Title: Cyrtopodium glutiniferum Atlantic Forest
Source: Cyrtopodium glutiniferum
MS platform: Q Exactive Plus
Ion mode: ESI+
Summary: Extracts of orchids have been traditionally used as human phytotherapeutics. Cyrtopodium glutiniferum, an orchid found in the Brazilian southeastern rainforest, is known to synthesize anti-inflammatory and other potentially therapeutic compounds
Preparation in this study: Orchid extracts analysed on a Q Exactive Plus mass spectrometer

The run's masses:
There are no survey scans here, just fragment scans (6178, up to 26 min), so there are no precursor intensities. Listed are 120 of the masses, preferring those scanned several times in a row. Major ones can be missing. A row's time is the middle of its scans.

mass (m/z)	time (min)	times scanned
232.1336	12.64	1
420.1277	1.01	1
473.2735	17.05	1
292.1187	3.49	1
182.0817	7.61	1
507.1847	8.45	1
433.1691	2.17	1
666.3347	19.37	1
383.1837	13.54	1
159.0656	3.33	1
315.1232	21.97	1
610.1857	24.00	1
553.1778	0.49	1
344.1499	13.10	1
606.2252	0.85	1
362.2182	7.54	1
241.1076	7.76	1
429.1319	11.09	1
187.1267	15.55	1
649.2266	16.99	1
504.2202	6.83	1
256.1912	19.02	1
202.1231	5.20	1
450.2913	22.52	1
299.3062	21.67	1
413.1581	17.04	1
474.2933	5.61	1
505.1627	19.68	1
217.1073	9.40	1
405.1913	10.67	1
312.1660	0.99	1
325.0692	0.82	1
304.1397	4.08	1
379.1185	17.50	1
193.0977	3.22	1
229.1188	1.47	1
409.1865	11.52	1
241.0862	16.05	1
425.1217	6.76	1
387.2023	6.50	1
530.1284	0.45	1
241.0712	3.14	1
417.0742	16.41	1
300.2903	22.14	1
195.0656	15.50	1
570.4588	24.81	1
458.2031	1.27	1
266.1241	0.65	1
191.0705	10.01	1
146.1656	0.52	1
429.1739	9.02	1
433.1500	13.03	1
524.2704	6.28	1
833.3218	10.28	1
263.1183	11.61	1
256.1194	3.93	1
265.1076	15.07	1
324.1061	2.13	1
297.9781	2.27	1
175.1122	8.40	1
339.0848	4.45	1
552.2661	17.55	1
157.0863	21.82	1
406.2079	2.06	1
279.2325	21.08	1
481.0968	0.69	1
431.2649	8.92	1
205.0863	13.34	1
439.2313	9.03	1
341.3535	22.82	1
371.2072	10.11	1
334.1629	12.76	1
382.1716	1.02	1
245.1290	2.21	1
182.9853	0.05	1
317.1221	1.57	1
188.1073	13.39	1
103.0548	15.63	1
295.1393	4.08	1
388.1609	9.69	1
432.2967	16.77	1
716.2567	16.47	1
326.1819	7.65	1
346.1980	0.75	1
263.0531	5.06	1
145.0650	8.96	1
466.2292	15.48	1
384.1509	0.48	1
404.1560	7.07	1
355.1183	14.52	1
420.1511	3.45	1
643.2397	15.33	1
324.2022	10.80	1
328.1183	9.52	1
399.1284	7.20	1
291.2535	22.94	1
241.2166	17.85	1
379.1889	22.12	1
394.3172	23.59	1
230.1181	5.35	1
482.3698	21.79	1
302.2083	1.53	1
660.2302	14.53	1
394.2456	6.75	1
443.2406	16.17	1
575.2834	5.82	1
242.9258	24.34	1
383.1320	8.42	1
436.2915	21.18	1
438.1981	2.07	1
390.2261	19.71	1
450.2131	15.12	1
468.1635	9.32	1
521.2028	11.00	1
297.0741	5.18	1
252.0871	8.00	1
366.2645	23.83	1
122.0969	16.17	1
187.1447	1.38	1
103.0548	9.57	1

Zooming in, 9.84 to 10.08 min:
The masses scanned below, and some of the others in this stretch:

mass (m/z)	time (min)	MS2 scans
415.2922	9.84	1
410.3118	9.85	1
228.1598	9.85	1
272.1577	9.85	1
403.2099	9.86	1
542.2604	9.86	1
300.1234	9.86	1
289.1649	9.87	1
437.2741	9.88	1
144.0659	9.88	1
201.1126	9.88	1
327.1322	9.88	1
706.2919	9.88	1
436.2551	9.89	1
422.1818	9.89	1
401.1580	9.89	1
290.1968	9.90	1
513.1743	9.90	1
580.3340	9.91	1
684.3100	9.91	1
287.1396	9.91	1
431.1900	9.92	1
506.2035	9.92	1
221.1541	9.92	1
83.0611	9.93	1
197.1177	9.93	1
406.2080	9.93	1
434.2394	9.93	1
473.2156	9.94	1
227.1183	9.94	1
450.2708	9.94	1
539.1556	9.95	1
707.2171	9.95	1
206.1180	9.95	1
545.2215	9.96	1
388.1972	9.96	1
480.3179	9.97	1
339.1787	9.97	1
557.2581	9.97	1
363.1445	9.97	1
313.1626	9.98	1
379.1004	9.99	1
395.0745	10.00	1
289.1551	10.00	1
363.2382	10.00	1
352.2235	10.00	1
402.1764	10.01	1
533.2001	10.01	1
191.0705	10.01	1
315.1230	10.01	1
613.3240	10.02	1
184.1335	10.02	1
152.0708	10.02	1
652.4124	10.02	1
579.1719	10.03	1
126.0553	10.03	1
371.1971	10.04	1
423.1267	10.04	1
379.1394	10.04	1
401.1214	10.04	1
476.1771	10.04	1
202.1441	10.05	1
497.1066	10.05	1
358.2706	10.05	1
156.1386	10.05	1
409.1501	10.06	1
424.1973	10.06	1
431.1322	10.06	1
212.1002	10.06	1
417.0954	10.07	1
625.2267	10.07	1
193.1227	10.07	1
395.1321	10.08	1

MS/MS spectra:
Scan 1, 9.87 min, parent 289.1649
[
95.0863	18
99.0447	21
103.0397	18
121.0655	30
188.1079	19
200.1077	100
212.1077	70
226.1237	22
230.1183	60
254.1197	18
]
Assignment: Best ion formula, uncertain: C14H25O6+. Another ion of the same compound would help confirm this. Some main peaks are unassigned, so the spectrum may be mixed.

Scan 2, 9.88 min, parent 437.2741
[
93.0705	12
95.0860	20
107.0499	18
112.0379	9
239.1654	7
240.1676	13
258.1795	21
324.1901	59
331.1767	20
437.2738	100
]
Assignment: Ion C20H38N4NaO5+, likely [M+Na]+ of C20H38N4O5; structure open. Another ion of the same compound would help confirm this. Confidence 0.92.

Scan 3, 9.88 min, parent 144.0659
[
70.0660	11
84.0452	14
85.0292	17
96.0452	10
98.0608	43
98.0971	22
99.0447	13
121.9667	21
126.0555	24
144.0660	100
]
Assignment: Fragments: 126.0555 C6H8NO2+, 98.0608 C5H8NO+. Ion formula C6H10NO3+; adduct and structure open. Confidence 1.00.

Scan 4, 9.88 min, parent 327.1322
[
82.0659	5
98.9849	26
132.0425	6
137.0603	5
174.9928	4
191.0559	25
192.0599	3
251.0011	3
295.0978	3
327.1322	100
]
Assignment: Fragments: 137.0603 C8H9O2+, 132.0425 C6H7NNaO+. Best ion formula, uncertain: C16H20N2NaO4+. Confidence 0.65.
Chance of each structure for C16H20N2O4 [M+Na]+: Tomaymycin, CC=C1CC2C(OC)Nc3cc(O)c(OC)cc3C(=O)N2C1, p=22%; not listed, p=78%

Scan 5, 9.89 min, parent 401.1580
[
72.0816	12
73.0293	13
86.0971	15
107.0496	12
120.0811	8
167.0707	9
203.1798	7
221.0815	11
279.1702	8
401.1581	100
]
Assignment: Small ions: 120.0811 C8H10N+, 107.0496 C7H7O+, 86.0971 C5H12N+, 73.0293 C3H5O2+, 72.0816 C4H10N+.

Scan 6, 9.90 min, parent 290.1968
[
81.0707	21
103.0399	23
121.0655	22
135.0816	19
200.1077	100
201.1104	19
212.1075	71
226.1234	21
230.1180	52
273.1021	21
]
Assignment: Small ions: 103.0399 C4H7O3+, 81.0707 C6H9+.

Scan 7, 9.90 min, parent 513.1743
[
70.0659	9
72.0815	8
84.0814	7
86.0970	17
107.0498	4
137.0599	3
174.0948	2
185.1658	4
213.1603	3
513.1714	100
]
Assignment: Small ions: 107.0498 C7H7O+, 86.0970 C5H12N+, 84.0814 C5H10N+, 72.0815 C4H10N+, 70.0659 C4H8N+.

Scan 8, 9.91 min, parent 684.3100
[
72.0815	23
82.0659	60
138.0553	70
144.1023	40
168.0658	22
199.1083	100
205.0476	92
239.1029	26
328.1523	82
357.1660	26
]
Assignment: Small ions: 144.1023 C7H14NO2+, 138.0553 C7H8NO2+, 82.0659 C5H8N+, 72.0815 C4H10N+.

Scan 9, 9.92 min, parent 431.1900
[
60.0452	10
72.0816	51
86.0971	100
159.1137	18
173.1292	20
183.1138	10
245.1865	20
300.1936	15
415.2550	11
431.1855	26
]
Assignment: Small ions: 173.1292 C8H17N2O2+, 159.1137 C7H15N2O2+, 86.0971 C5H12N+, 72.0816 C4H10N+, 60.0452 C2H6NO+.

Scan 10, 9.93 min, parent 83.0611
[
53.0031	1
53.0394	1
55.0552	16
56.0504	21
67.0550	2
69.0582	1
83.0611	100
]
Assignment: Precursor loses HCN to 56.0504. Best ion formula, uncertain: C4H7N2+. Confidence 0.83.
Chance of each structure for C4H6N2 [M+H]+: Fomepizole, Cc1cn[nH]c1, p=9%; 4-methylimidazole, Cc1cnc[nH]1, p=7%; 1-Methylimidazole, Cn1ccnc1, p=5%; 2-Methylimidazole, Cc1ncc[nH]1, p=4%; not listed, p=75%

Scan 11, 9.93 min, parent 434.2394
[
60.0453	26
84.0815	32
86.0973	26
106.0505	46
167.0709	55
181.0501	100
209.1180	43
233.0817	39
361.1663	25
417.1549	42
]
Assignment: Best ion formula, uncertain: C20H36NO9+. Another ion of the same compound would help confirm this. Confidence 0.71.

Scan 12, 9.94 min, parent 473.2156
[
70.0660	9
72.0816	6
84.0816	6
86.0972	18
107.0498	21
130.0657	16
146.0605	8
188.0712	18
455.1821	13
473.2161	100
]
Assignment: Small ions: 146.0605 C9H8NO+, 130.0657 C9H8N+, 107.0498 C7H7O+, 86.0972 C5H12N+, 70.0660 C4H8N+.

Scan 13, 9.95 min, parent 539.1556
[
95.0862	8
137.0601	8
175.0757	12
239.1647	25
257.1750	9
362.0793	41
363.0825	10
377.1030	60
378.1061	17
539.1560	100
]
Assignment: Precursor loses C6H10O5 to 377.1030. Assigned product ions: 377.1030 C22H17O6+, 175.0757 C11H11O2+, 137.0601 C8H9O2+, 95.0862 C7H11+. Best ion formula, uncertain: C28H27O11+. Confidence 0.59.

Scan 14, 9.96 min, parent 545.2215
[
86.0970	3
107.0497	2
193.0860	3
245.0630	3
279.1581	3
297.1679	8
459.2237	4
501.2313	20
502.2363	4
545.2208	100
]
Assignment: Small ions: 107.0497 C7H7O+, 86.0970 C5H12N+.

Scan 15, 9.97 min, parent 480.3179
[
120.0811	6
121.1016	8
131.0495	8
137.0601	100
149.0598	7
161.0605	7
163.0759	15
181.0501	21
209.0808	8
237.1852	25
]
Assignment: Ion C23H46NO9+, likely [M+NH4]+ of C23H42O9; structure open. A better scan would help confirm this. Confidence 0.88.

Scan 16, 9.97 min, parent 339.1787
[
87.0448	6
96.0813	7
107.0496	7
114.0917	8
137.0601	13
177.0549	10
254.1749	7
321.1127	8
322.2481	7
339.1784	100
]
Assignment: Small ions: 114.0917 C6H12NO+, 107.0496 C7H7O+, 96.0813 C6H10N+, 87.0448 C4H7O2+.

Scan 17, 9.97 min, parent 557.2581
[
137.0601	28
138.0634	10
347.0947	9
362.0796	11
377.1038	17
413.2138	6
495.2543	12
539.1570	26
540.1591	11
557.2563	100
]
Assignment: Not annotated.

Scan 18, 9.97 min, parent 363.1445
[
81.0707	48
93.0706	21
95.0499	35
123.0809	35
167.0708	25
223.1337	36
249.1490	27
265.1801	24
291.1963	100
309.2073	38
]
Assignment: Best ion formula, uncertain: C19H23O7+. Another ion of the same compound would help confirm this. Confidence 0.73.

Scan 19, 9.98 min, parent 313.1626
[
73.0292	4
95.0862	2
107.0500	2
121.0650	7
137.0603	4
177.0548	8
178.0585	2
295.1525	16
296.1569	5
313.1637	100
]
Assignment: Precursor loses H2O to 295.1525. Small ions: 121.0650 C8H9O+, 107.0500 C7H7O+, 95.0862 C7H11+, 73.0292 C3H5O2+.

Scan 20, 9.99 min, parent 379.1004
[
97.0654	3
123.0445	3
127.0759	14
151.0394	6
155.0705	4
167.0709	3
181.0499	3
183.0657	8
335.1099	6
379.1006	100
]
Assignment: Best ion formula, uncertain: C16H20NaO9+. Another ion of the same compound would help confirm this. Confidence 0.51.

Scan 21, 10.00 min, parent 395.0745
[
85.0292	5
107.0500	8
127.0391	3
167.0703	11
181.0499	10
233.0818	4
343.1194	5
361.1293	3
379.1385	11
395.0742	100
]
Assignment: Small ions: 107.0500 C7H7O+, 85.0292 C4H5O2+.

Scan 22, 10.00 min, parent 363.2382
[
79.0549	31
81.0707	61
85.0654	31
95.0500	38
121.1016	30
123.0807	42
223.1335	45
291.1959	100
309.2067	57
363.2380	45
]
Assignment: Precursor loses 3 H2O to 309.2067. Fragments: 123.0807 C8H11O+, 81.0707 C6H9+. Ion C18H35O7+, likely [M+H]+ of C18H34O7; structure open. Confidence 0.92.

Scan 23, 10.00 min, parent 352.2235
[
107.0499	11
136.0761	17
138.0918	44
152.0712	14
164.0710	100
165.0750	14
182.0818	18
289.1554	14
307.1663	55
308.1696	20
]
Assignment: Precursor loses C2H7N to 307.1663. Best ion formula, uncertain: C18H30N3O4+. Confidence 0.53.

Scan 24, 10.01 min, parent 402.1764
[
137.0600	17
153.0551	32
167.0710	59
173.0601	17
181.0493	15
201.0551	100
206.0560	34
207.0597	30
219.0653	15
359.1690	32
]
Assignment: Small ions: 153.0551 C8H9O3+.

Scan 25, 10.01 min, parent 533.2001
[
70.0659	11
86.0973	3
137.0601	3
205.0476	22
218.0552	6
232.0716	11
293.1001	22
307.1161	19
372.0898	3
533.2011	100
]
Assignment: Small ions: 86.0973 C5H12N+, 70.0659 C4H8N+.

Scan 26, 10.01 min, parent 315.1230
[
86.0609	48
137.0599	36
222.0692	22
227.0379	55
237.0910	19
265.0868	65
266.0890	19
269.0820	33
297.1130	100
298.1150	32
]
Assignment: Precursor loses H2O to 297.1130, C2H6O to 269.0820. Fragment formulas: 297.1130 C18H17O4+, 269.0820 C16H13O4+, 265.0868 C17H13O3+, 137.0599 C8H9O2+. Ion C18H19O5+, likely [M+H]+ of C18H18O5; structure open. Confidence 0.80.

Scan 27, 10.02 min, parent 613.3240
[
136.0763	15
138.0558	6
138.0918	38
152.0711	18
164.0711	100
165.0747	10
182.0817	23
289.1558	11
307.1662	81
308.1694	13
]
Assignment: Possibly a dimer of the ion at 307.1662. Small ions: 152.0711 C8H10NO2+, 138.0918 C8H12NO+, 138.0558 C7H8NO2+, 136.0763 C8H10NO+.

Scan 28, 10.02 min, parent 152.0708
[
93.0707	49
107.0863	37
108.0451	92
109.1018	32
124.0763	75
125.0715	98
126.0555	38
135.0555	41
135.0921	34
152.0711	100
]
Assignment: Precursor loses CO to 124.0763. Assigned product ions: 126.0555 C6H8NO2+, 124.0763 C7H10NO+, 108.0451 C6H6NO+, 93.0707 C7H9+. Ion formula C8H10NO2+; adduct and structure open. Confidence 0.99.

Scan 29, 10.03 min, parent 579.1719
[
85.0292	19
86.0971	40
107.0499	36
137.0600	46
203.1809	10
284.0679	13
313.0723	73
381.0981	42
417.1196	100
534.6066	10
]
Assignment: Precursor loses C6H10O5 to 417.1196. Small ions: 107.0499 C7H7O+, 86.0971 C5H12N+, 85.0292 C4H5O2+.

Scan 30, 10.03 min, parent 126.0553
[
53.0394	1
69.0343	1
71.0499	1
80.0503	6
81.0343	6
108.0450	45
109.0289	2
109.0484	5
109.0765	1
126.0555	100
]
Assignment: Assigned product ions: 109.0289 C6H5O2+, 108.0450 C6H6NO+, 81.0343 C5H5O+, 80.0503 C5H6N+. Ion formula C6H8NO2+; adduct and structure open. Confidence 1.00.

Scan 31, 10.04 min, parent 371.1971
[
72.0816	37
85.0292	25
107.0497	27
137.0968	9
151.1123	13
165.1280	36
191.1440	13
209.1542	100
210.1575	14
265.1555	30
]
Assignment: Candidate ion formulas, none certain: C21H27N2O4+, score 0.73. The first would be C21H26N2O4 as [M+H]+. Assuming C21H27N2O4+: assigned product ions: 209.1542 C13H21O2+, 72.0816 C4H10N+.

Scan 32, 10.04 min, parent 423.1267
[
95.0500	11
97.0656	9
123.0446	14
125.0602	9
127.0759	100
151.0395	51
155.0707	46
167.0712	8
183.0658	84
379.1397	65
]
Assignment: Ion C18H24NaO10+, likely [M+Na]+ of C18H24O10; structure open. A better scan would help confirm this. Confidence 0.76.

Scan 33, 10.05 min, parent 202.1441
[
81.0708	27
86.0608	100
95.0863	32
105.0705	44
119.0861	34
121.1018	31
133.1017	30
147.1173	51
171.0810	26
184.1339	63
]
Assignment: Fragment formulas: 184.1339 C10H18NO2+, 86.0608 C4H8NO+. Ion formula C10H20NO3+; adduct and structure open. Confidence 1.00.

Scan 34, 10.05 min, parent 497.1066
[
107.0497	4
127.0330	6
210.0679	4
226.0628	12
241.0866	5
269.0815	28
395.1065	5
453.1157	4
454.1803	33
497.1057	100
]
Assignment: Ion C20H26KO12+, likely [M+K]+ of C20H26O12; structure open. Confidence 0.93. Likely class: Organooxygen compounds. Another ion of the same compound would help confirm this.

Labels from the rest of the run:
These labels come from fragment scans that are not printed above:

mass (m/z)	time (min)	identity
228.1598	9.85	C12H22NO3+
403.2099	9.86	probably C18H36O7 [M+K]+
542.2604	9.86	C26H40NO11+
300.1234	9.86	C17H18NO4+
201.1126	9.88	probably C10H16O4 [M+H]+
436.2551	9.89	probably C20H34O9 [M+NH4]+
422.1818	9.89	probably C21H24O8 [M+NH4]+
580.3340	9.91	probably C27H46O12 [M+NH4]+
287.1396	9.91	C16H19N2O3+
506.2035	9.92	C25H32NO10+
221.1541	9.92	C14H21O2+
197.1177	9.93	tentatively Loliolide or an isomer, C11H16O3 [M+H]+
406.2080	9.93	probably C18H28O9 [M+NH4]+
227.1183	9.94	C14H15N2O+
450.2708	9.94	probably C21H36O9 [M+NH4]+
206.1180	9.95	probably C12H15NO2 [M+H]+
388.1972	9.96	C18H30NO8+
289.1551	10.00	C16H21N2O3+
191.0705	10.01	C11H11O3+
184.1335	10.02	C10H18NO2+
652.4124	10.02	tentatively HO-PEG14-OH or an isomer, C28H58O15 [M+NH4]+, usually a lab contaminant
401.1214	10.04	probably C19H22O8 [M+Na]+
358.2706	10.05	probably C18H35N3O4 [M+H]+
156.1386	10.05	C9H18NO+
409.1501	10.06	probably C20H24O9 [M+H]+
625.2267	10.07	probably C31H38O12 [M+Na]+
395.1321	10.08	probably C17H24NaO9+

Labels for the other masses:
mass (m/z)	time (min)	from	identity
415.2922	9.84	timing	probably [M+H]+ of the molecule that gives 437.2741 (C20H38N4O5)
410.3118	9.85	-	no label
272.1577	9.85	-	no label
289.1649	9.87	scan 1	tentatively C14H25O6+ (the spectrum may be mixed)
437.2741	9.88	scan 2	probably C20H38N4O5 [M+Na]+
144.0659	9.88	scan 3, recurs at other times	C6H10NO3+ (perhaps background, or a peak's tail)
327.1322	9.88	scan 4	tentatively C16H20N2NaO4+
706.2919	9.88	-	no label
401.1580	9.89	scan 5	no label
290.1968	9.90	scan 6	no label
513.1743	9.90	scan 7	no label
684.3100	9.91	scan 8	no label
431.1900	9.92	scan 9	no label
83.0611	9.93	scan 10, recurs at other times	tentatively C4H7N2+ (perhaps background, or a peak's tail)
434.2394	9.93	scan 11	tentatively C20H36NO9+
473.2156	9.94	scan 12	no label
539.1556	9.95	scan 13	tentatively C28H27O11+
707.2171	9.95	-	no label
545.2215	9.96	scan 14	no label
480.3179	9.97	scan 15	probably C23H42O9 [M+NH4]+
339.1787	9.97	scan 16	no label
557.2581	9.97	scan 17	no label
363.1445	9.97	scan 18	tentatively C19H23O7+
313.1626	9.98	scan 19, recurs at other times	no label (perhaps background, or a peak's tail)
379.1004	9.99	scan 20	tentatively C16H20NaO9+
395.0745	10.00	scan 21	no label
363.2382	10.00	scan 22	probably C18H34O7 [M+H]+
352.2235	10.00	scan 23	tentatively C18H30N3O4+
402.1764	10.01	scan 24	no label
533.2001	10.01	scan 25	no label
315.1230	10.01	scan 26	probably C18H18O5 [M+H]+
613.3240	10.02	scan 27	no label
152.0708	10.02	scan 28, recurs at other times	C8H10NO2+ (perhaps background, or a peak's tail)
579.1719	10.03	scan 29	no label
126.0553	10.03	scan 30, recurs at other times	C6H8NO2+ (perhaps background, or a peak's tail)
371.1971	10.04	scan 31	no label
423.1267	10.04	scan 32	probably C18H24O10 [M+Na]+
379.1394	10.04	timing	probably [M+H]+ of the molecule that gives 401.1214 (C19H22O8)
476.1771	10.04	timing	probably [M+NH4]+ of the molecule that gives 497.1066 (C20H26O12)
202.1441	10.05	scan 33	C10H20NO3+
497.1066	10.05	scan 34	probably C20H26O12 [M+K]+
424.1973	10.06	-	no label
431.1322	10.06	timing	probably [M+Na]+ of the molecule that gives 409.1501 (C20H24O9)
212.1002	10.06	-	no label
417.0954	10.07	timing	probably [M+K]+ of the molecule that gives 401.1214 (C19H22O8)
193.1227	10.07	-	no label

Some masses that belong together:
- At 9.88 min, 2 masses probably come from one molecule, C20H38N4O5: 437.2741 [M+Na]+ and 415.2922 [M+H]+.
- At 10.04 min, 3 masses probably come from one molecule, C19H22O8: 401.1214 [M+Na]+, 379.1394 [M+H]+ and 417.0954 [M+K]+.
- At 10.05 min, 2 masses probably come from one molecule, C20H26O12: 497.1066 [M+K]+ and 476.1771 [M+NH4]+.
- At 10.06 min, 2 masses probably come from one molecule, C20H24O9: 409.1501 [M+H]+ and 431.1322 [M+Na]+.